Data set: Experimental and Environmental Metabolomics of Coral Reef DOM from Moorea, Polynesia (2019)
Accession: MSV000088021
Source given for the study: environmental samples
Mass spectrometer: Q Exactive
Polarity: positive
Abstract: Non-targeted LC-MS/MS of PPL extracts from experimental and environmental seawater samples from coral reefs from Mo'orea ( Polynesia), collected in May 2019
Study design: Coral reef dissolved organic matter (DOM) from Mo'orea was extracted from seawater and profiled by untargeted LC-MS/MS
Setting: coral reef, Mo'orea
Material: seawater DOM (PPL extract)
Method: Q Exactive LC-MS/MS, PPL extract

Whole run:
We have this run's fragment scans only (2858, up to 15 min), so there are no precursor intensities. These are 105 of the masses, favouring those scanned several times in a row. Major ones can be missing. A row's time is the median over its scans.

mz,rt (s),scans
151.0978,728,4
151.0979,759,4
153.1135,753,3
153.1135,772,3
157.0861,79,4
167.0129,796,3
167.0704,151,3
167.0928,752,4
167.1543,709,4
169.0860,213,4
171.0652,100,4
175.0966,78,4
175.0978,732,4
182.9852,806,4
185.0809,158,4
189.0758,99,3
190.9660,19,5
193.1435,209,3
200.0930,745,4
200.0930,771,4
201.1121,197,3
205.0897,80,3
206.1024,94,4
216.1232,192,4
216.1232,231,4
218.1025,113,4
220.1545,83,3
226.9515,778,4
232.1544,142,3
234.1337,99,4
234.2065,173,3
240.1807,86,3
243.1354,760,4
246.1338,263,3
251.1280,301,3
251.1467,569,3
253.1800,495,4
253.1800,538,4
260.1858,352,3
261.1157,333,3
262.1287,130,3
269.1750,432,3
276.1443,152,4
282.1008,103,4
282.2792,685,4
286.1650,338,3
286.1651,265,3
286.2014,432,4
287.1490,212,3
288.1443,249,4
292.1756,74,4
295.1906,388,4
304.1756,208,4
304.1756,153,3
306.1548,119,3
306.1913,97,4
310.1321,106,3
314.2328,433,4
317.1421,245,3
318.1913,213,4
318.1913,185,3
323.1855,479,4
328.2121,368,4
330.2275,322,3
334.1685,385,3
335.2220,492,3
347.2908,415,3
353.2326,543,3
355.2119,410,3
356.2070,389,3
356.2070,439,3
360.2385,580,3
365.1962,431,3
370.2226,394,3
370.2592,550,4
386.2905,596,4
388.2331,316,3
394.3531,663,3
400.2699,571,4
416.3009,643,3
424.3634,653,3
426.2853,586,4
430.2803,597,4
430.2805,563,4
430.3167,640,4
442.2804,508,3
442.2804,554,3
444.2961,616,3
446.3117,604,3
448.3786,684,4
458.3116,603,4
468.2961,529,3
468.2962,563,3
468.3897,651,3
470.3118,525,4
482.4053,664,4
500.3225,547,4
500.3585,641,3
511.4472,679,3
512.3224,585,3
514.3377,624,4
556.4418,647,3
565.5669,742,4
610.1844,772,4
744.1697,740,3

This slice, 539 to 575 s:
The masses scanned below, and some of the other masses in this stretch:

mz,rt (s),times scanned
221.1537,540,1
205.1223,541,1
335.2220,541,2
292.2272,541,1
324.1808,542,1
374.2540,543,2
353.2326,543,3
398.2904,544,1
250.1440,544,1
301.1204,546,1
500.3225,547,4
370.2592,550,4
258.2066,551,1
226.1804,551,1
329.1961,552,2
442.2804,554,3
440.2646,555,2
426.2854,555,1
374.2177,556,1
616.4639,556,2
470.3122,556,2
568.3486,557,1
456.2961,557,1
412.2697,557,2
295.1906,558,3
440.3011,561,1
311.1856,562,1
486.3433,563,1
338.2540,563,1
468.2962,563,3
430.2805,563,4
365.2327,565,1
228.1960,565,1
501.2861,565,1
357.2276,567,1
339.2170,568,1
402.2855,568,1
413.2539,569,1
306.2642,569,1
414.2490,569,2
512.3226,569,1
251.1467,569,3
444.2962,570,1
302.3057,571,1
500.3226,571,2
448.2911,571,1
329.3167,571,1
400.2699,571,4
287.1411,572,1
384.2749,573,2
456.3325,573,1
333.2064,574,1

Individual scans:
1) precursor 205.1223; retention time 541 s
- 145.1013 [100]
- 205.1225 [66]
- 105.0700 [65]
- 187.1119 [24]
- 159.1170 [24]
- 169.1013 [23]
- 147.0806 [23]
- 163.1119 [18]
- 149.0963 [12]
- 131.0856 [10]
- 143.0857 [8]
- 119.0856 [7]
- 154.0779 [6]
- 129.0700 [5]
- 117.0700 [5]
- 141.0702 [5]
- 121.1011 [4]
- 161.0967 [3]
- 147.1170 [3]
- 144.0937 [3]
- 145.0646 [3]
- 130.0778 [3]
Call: Ion formula C13H17O2+; adduct and structure open.
Fragment ions:
- 205.1225 C13H17O2+ precursor
- 187.1119 C13H15O+ (H2O lost)
- 169.1013 C13H13+ (2 H2O lost)
- 163.1119 C11H15O+ (C2H2O lost)
- 159.1170 C12H15+ (CH2O2 lost)
- 147.0806 C10H11O+ (C3H6O lost)
- 145.1013 C11H13+ (C2H4O2 lost)
- 143.0857 C11H11+ (C2H6O2 lost)
- 141.0702 C11H9+
- 131.0856 C10H11+ (C3H6O2 lost)
- 129.0700 C10H9+ (C3H8O2 lost)
- 119.0856 C9H11+ (C4H6O2 lost)
- 117.0700 C9H9+ (C4H8O2 lost)
- 105.0700 C8H9+

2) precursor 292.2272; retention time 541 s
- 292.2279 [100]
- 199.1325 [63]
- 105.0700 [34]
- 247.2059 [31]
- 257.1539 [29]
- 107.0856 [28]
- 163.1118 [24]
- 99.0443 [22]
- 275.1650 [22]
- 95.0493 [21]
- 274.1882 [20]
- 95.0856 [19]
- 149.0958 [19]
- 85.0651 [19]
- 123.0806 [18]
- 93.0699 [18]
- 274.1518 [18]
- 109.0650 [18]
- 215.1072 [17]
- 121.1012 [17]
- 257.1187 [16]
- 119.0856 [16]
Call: Ion formula C18H30NO2+; adduct and structure open.
Fragment ions:
- 292.2279 C18H30NO2+ precursor
- 247.2059 C17H27O+ (CH3NO lost)
- 163.1118 C11H15O+
- 119.0856 C9H11+
- 109.0650 C7H9O+
- 107.0856 C8H11+
- 105.0700 C8H9+
- 99.0443 C5H7O2+
- 95.0856 C7H11+
- 95.0493 C6H7O+
- 93.0699 C7H9+
- 85.0651 C5H9O+

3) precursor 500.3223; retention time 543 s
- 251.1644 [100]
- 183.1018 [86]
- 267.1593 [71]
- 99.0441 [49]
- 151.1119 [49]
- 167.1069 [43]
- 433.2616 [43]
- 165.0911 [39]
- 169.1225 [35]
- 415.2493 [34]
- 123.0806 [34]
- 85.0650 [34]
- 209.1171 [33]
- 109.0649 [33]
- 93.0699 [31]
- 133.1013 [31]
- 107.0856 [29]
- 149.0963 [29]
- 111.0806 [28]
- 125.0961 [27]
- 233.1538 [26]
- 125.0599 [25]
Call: Likely formula C26H42O8 ([M+NH4]+, ion C26H46NO8+).
Fragment ions:
- 415.2493 C25H35O5+
- 267.1593 C15H23O4+
- 251.1644 C15H23O3+
- 233.1538 C15H21O2+
- 209.1171 C12H17O3+
- 183.1018 C10H15O3+
- 169.1225 C10H17O2+
- 167.1069 C10H15O2+
- 151.1119 C10H15O+
- 125.0961 C8H13O+
- 111.0806 C7H11O+
- 109.0649 C7H9O+
- 107.0856 C8H11+
- 99.0441 C5H7O2+
- 93.0699 C7H9+
- 85.0650 C5H9O+

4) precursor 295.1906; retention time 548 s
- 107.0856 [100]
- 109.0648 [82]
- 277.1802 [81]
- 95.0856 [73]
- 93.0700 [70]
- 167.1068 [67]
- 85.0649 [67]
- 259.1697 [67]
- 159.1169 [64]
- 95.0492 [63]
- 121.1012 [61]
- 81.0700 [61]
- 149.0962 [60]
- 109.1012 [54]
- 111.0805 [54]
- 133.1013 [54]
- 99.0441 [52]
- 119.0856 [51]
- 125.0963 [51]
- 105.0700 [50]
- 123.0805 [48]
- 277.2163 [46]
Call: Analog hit: FA 18:3;O2 | [M+H-H2O]+ | delta +1.9793 | +O -CH2. That gives C17H27O4+. Treat the relationship as a lead only.
Fragment ions:
- 277.1802 C17H25O3+ (H2O lost)
- 159.1169 C12H15+
- 125.0963 C8H13O+
- 119.0856 C9H11+
- 111.0805 C7H11O+
- 109.1012 C8H13+
- 109.0648 C7H9O+
- 107.0856 C8H11+
- 105.0700 C8H9+
- 99.0441 C5H7O2+
- 95.0856 C7H11+
- 95.0492 C6H7O+
- 93.0700 C7H9+
- 85.0649 C5H9O+
- 81.0700 C6H9+

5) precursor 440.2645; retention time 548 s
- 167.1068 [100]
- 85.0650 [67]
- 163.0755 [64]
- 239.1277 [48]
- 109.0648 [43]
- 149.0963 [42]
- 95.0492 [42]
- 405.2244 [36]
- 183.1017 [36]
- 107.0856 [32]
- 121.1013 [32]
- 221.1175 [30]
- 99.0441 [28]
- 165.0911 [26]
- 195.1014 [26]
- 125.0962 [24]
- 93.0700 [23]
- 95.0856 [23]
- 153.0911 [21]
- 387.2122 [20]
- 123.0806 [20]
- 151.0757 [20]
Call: Likely formula C23H34O7 ([M+NH4]+, ion C23H38NO7+).
Fragment ions:
- 239.1277 C13H19O4+
- 221.1175 C13H17O3+
- 195.1014 C11H15O3+
- 183.1017 C10H15O3+
- 167.1068 C10H15O2+
- 163.0755 C10H11O2+
- 151.0757 C9H11O2+
- 125.0962 C8H13O+
- 109.0648 C7H9O+
- 107.0856 C8H11+
- 99.0441 C5H7O2+
- 95.0856 C7H11+
- 95.0492 C6H7O+
- 93.0700 C7H9+
- 85.0650 C5H9O+

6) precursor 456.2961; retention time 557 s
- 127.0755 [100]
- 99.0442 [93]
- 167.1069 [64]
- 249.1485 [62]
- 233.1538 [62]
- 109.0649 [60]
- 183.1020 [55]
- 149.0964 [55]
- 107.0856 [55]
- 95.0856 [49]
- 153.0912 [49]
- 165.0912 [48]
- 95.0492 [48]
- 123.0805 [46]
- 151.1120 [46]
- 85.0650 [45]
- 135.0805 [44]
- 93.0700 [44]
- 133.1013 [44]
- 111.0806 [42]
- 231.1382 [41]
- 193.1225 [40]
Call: Likely formula C24H38O7 ([M+NH4]+, ion C24H42NO7+).
Fragment ions:
- 249.1485 C15H21O3+
- 233.1538 C15H21O2+
- 231.1382 C15H19O2+
- 193.1225 C12H17O2+
- 183.1020 C10H15O3+
- 167.1069 C10H15O2+
- 151.1120 C10H15O+
- 127.0755 C7H11O2+
- 111.0806 C7H11O+
- 109.0649 C7H9O+
- 107.0856 C8H11+
- 99.0442 C5H7O2+
- 95.0856 C7H11+
- 95.0492 C6H7O+
- 93.0700 C7H9+
- 85.0650 C5H9O+

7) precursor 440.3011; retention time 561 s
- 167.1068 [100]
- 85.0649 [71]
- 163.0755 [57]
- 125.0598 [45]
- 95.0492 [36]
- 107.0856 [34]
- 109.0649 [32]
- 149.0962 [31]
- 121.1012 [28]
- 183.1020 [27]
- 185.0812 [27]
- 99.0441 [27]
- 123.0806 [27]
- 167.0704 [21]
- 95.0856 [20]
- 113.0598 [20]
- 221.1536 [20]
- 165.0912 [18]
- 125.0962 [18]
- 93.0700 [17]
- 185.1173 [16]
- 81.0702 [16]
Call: Ion formula C24H42NO6+; adduct and structure open.
Fragment ions:
- 221.1536 C14H21O2+
- 185.1173 C10H17O3+
- 185.0812 C9H13O4+
- 183.1020 C10H15O3+
- 167.1068 C10H15O2+
- 167.0704 C9H11O3+
- 163.0755 C10H11O2+
- 125.0962 C8H13O+
- 113.0598 C6H9O2+
- 109.0649 C7H9O+
- 107.0856 C8H11+
- 99.0441 C5H7O2+
- 95.0856 C7H11+
- 95.0492 C6H7O+
- 93.0700 C7H9+
- 85.0649 C5H9O+
- 81.0702 C6H9+

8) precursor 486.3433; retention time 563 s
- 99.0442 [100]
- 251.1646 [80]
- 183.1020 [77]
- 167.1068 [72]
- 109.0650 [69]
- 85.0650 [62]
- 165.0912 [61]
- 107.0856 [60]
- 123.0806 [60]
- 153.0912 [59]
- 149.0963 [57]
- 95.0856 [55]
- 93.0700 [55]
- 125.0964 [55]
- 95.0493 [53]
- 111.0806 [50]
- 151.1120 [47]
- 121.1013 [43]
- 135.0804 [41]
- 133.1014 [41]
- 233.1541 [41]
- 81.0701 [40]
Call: Ion formula C26H48NO7+; adduct and structure open.
Fragment ions:
- 251.1646 C15H23O3+
- 233.1541 C15H21O2+
- 183.1020 C10H15O3+
- 167.1068 C10H15O2+
- 151.1120 C10H15O+
- 125.0964 C8H13O+
- 111.0806 C7H11O+
- 109.0650 C7H9O+
- 107.0856 C8H11+
- 99.0442 C5H7O2+
- 95.0856 C7H11+
- 95.0493 C6H7O+
- 93.0700 C7H9+
- 85.0650 C5H9O+
- 81.0701 C6H9+

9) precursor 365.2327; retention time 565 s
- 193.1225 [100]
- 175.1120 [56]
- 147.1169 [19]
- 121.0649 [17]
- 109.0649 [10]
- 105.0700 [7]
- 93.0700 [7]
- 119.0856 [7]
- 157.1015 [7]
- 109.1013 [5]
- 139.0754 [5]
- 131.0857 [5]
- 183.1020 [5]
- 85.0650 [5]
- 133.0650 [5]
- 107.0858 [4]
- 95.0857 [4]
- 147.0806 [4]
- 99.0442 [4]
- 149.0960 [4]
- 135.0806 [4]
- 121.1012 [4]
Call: Ion formula C21H33O5+; adduct and structure open.
Fragment ions:
- 193.1225 C12H17O2+
- 183.1020 C10H15O3+
- 175.1120 C12H15O+
- 157.1015 C12H13+
- 147.1169 C11H15+
- 147.0806 C10H11O+
- 133.0650 C9H9O+
- 131.0857 C10H11+
- 121.0649 C8H9O+
- 119.0856 C9H11+
- 109.1013 C8H13+
- 109.0649 C7H9O+
- 107.0858 C8H11+
- 105.0700 C8H9+
- 99.0442 C5H7O2+
- 95.0857 C7H11+
- 93.0700 C7H9+
- 85.0650 C5H9O+

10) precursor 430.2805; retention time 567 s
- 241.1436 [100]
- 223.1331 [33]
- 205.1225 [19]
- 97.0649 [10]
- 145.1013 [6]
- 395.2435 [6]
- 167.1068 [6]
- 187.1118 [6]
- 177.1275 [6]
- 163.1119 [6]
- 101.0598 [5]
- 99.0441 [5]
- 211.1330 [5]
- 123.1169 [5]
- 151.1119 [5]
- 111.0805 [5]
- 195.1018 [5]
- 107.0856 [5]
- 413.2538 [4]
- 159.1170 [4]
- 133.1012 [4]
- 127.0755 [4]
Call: Likely formula C22H36O7 ([M+NH4]+, ion C22H40NO7+).
Fragment ions:
- 413.2538 C22H37O7+ (NH3 lost)
- 395.2435 C22H35O6+ (H2O + NH3 lost)
- 241.1436 C13H21O4+
- 223.1331 C13H19O3+
- 211.1330 C12H19O3+
- 205.1225 C13H17O2+
- 195.1018 C11H15O3+
- 187.1118 C13H15O+
- 177.1275 C12H17O+
- 167.1068 C10H15O2+
- 163.1119 C11H15O+
- 159.1170 C12H15+
- 151.1119 C10H15O+
- 145.1013 C11H13+
- 123.1169 C9H15+
- 111.0805 C7H11O+
- 107.0856 C8H11+
- 101.0598 C5H9O2+
- 99.0441 C5H7O2+
- 97.0649 C6H9O+

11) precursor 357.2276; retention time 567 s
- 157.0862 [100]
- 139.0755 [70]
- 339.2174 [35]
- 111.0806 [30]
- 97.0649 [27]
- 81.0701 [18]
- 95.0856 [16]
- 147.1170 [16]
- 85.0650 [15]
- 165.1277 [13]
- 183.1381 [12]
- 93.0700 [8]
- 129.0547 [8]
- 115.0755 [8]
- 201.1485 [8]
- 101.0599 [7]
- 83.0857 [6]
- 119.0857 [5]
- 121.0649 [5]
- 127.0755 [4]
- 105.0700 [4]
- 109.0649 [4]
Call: Likely formula C19H32O6 ([M+H]+, ion C19H33O6+).
Fragment ions:
- 339.2174 C19H31O5+ (H2O lost)
- 201.1485 C11H21O3+
- 183.1381 C11H19O2+
- 165.1277 C11H17O+
- 157.0862 C8H13O3+
- 147.1170 C11H15+
- 129.0547 C6H9O3+
- 127.0755 C7H11O2+
- 121.0649 C8H9O+
- 119.0857 C9H11+
- 115.0755 C6H11O2+
- 111.0806 C7H11O+
- 109.0649 C7H9O+
- 105.0700 C8H9+
- 101.0599 C5H9O2+
- 97.0649 C6H9O+
- 95.0856 C7H11+
- 93.0700 C7H9+
- 85.0650 C5H9O+
- 83.0857 C6H11+
- 81.0701 C6H9+

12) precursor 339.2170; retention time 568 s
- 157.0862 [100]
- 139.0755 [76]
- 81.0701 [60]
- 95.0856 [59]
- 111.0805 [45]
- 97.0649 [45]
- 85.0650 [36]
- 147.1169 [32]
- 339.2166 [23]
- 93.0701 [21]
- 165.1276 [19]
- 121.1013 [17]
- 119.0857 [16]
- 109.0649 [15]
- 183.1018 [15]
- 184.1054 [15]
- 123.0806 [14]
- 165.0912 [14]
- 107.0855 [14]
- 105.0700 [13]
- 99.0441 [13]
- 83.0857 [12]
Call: Comes out with scan 11, and the two masses fit one molecule, C19H32O6, as [M+H]+ there and [M+H-H2O]+ here. So this ion is probably C19H31O5+.
Fragment ions:
- 339.2166 C19H31O5+ precursor
- 183.1018 C10H15O3+
- 165.1276 C11H17O+
- 157.0862 C8H13O3+
- 147.1169 C11H15+
- 119.0857 C9H11+
- 111.0805 C7H11O+
- 109.0649 C7H9O+
- 107.0855 C8H11+
- 105.0700 C8H9+
- 99.0441 C5H7O2+
- 97.0649 C6H9O+
- 95.0856 C7H11+
- 93.0701 C7H9+
- 85.0650 C5H9O+
- 83.0857 C6H11+
- 81.0701 C6H9+

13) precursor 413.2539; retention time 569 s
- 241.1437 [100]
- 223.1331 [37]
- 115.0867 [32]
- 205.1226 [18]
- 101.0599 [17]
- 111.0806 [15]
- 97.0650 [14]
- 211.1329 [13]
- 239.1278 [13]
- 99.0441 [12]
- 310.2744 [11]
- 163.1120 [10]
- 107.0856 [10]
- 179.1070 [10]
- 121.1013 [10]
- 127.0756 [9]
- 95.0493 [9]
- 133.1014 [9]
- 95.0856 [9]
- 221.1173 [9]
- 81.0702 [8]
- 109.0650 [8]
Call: Likely formula C22H36O7 ([M+H]+, ion C22H37O7+).
Fragment ions:
- 241.1437 C13H21O4+
- 239.1278 C13H19O4+
- 223.1331 C13H19O3+
- 221.1173 C13H17O3+
- 211.1329 C12H19O3+
- 205.1226 C13H17O2+
- 179.1070 C11H15O2+
- 163.1120 C11H15O+
- 127.0756 C7H11O2+
- 111.0806 C7H11O+
- 109.0650 C7H9O+
- 107.0856 C8H11+
- 101.0599 C5H9O2+
- 99.0441 C5H7O2+
- 97.0650 C6H9O+
- 95.0856 C7H11+
- 95.0493 C6H7O+
- 81.0702 C6H9+

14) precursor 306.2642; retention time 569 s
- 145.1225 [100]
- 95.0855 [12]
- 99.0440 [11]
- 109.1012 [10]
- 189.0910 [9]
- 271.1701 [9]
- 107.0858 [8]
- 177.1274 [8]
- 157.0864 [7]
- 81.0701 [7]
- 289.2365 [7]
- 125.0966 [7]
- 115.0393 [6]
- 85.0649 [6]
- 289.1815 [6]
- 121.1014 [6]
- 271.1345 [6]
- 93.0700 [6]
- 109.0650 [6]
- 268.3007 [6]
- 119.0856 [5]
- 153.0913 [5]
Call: Tentative composition C16H36NO4+. A better scan would help confirm this.
Fragment ions:
- 157.0864 C8H13O3+
- 145.1225 C8H17O2+
- 125.0966 C8H13O+
- 119.0856 C9H11+
- 115.0393 C5H7O3+
- 109.1012 C8H13+
- 109.0650 C7H9O+
- 107.0858 C8H11+
- 99.0440 C5H7O2+
- 95.0855 C7H11+
- 93.0700 C7H9+
- 85.0649 C5H9O+
- 81.0701 C6H9+

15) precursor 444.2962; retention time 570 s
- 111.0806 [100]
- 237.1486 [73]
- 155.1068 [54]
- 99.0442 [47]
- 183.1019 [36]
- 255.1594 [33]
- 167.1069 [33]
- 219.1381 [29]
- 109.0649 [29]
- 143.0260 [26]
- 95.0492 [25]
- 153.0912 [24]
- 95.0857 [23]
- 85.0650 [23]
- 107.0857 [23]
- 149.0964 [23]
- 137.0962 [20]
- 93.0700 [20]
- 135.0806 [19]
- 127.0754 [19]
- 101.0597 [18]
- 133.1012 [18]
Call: Likely formula C23H38O7 ([M+NH4]+, ion C23H42NO7+).
Fragment ions:
- 255.1594 C14H23O4+
- 237.1486 C14H21O3+
- 219.1381 C14H19O2+
- 183.1019 C10H15O3+
- 167.1069 C10H15O2+
- 155.1068 C9H15O2+
- 137.0962 C9H13O+
- 127.0754 C7H11O2+
- 111.0806 C7H11O+
- 109.0649 C7H9O+
- 107.0857 C8H11+
- 101.0597 C5H9O2+
- 99.0442 C5H7O2+
- 95.0857 C7H11+
- 95.0492 C6H7O+
- 93.0700 C7H9+
- 85.0650 C5H9O+

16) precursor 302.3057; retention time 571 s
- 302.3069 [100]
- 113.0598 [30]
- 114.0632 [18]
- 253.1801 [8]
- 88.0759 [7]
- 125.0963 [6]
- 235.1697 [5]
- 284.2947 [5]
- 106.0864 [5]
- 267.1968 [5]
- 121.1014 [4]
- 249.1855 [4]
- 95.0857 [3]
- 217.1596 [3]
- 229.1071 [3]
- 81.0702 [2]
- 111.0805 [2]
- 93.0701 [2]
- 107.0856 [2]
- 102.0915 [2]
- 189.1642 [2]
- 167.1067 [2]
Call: Ion formula C18H40NO2+; adduct and structure open.

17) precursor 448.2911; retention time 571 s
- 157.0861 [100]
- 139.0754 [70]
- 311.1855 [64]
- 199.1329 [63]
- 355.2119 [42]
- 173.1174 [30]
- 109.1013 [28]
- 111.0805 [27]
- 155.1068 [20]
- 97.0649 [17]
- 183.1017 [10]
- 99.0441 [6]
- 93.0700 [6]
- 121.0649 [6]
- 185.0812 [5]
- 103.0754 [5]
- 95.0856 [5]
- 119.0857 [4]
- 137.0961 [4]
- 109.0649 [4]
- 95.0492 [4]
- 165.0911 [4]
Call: Likely formula C22H38O8 ([M+NH4]+, ion C22H42NO8+).
Fragment ions:
- 355.2119 C19H31O6+
- 199.1329 C11H19O3+
- 185.0812 C9H13O4+
- 183.1017 C10H15O3+
- 173.1174 C9H17O3+
- 157.0861 C8H13O3+
- 155.1068 C9H15O2+
- 137.0961 C9H13O+
- 121.0649 C8H9O+
- 119.0857 C9H11+
- 111.0805 C7H11O+
- 109.1013 C8H13+
- 109.0649 C7H9O+
- 103.0754 C5H11O2+
- 99.0441 C5H7O2+
- 97.0649 C6H9O+
- 95.0856 C7H11+
- 95.0492 C6H7O+
- 93.0700 C7H9+

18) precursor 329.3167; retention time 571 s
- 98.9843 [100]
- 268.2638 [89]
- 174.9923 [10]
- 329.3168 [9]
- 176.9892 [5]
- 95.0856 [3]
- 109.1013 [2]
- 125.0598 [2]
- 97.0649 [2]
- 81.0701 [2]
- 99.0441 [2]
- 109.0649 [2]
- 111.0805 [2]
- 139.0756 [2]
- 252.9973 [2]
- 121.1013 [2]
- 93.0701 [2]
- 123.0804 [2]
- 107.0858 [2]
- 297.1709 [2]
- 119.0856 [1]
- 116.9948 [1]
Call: Ion formula C19H41N2O2+; adduct and structure open. Much of the strong signal is not assigned to this ion.

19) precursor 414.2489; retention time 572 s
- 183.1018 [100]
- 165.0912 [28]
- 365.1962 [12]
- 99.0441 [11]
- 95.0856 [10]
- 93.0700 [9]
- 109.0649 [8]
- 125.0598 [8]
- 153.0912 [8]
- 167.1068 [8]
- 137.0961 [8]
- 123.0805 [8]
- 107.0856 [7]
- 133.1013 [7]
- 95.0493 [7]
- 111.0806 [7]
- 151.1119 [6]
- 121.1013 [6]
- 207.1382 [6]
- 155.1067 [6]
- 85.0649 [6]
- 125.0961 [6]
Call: Likely formula C21H32O7 ([M+NH4]+, ion C21H36NO7+).
Fragment ions:
- 365.1962 C20H29O6+
- 207.1382 C13H19O2+
- 183.1018 C10H15O3+
- 167.1068 C10H15O2+
- 155.1067 C9H15O2+
- 151.1119 C10H15O+
- 137.0961 C9H13O+
- 125.0961 C8H13O+
- 111.0806 C7H11O+
- 109.0649 C7H9O+
- 107.0856 C8H11+
- 99.0441 C5H7O2+
- 95.0856 C7H11+
- 95.0493 C6H7O+
- 93.0700 C7H9+
- 85.0649 C5H9O+

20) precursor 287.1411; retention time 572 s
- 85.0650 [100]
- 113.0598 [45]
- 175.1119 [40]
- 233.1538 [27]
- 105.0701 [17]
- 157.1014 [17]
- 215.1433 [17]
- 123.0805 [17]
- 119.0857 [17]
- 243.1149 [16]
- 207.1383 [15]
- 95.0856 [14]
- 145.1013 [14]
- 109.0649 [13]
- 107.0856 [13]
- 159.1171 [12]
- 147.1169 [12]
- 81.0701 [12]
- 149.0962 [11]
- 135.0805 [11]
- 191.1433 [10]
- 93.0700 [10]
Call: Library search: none. Formula candidates: C14H24O4P+, score 0.45; C15H24ClO3+, score 0.11. Low-mass fragments fit 159.1171 C12H15+, 157.1014 C12H13+, 147.1169 C11H15+, 145.1013 C11H13+, 119.0857 C9H11+, 113.0598 C6H9O2+, 109.0649 C7H9O+, 107.0856 C8H11+, 105.0701 C8H9+, 95.0856 C7H11+, 93.0700 C7H9+, 85.0650 C5H9O+, 81.0701 C6H9+.

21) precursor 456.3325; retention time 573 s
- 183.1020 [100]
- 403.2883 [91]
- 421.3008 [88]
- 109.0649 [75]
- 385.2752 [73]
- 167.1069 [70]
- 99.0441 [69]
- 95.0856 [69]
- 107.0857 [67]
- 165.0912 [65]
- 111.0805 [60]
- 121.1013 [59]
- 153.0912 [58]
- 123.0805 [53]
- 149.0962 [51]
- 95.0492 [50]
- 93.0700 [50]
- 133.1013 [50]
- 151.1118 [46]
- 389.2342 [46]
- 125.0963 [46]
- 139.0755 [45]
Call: Ion formula C25H46NO6+; adduct and structure open.
Fragment ions:
- 385.2752 C25H37O3+
- 183.1020 C10H15O3+
- 167.1069 C10H15O2+
- 151.1118 C10H15O+
- 125.0963 C8H13O+
- 111.0805 C7H11O+
- 109.0649 C7H9O+
- 107.0857 C8H11+
- 99.0441 C5H7O2+
- 95.0856 C7H11+
- 95.0492 C6H7O+
- 93.0700 C7H9+

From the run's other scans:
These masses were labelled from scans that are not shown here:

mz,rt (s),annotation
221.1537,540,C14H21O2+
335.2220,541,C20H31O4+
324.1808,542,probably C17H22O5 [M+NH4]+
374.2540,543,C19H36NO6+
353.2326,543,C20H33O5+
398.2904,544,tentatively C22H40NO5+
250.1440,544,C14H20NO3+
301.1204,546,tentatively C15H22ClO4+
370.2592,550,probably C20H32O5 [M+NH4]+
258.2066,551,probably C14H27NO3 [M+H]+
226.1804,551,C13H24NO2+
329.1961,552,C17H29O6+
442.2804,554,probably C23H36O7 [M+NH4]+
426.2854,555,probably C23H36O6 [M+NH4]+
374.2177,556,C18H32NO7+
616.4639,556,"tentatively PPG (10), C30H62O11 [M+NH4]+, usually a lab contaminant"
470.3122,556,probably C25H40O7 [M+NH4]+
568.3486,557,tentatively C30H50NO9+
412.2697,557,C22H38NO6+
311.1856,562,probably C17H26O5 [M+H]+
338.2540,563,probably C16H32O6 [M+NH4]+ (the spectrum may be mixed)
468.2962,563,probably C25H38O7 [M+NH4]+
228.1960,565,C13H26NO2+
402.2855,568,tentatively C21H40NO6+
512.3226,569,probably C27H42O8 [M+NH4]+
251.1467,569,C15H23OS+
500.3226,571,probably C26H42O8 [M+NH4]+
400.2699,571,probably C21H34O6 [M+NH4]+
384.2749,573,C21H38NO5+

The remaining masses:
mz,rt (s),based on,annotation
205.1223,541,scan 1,C13H17O2+
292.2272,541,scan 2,C18H30NO2+
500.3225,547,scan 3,probably C26H42O8 [M+NH4]+
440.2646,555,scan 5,probably C23H34O7 [M+NH4]+
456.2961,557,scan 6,probably C24H38O7 [M+NH4]+
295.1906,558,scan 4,C17H27O4+
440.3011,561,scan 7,C24H42NO6+
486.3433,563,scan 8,C26H48NO7+
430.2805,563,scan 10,probably C22H36O7 [M+NH4]+
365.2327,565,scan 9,C21H33O5+
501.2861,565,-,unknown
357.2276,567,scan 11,probably C19H32O6 [M+H]+
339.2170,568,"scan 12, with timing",probably [M+H-H2O]+ of the molecule that gives 357.2276 (C19H32O6)
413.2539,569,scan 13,probably C22H36O7 [M+H]+
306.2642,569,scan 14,tentatively C16H36NO4+
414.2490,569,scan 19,probably C21H32O7 [M+NH4]+
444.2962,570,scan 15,probably C23H38O7 [M+NH4]+
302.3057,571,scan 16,probably C18H40NO2+
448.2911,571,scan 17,probably C22H38O8 [M+NH4]+
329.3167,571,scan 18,probably C19H41N2O2+ (the spectrum may be mixed)
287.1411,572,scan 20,unknown
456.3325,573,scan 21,C25H46NO6+
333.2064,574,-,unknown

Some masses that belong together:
- At 567 s, 2 masses probably come from one molecule, C19H32O6: 357.2276 [M+H]+ and 339.2170 [M+H-H2O]+.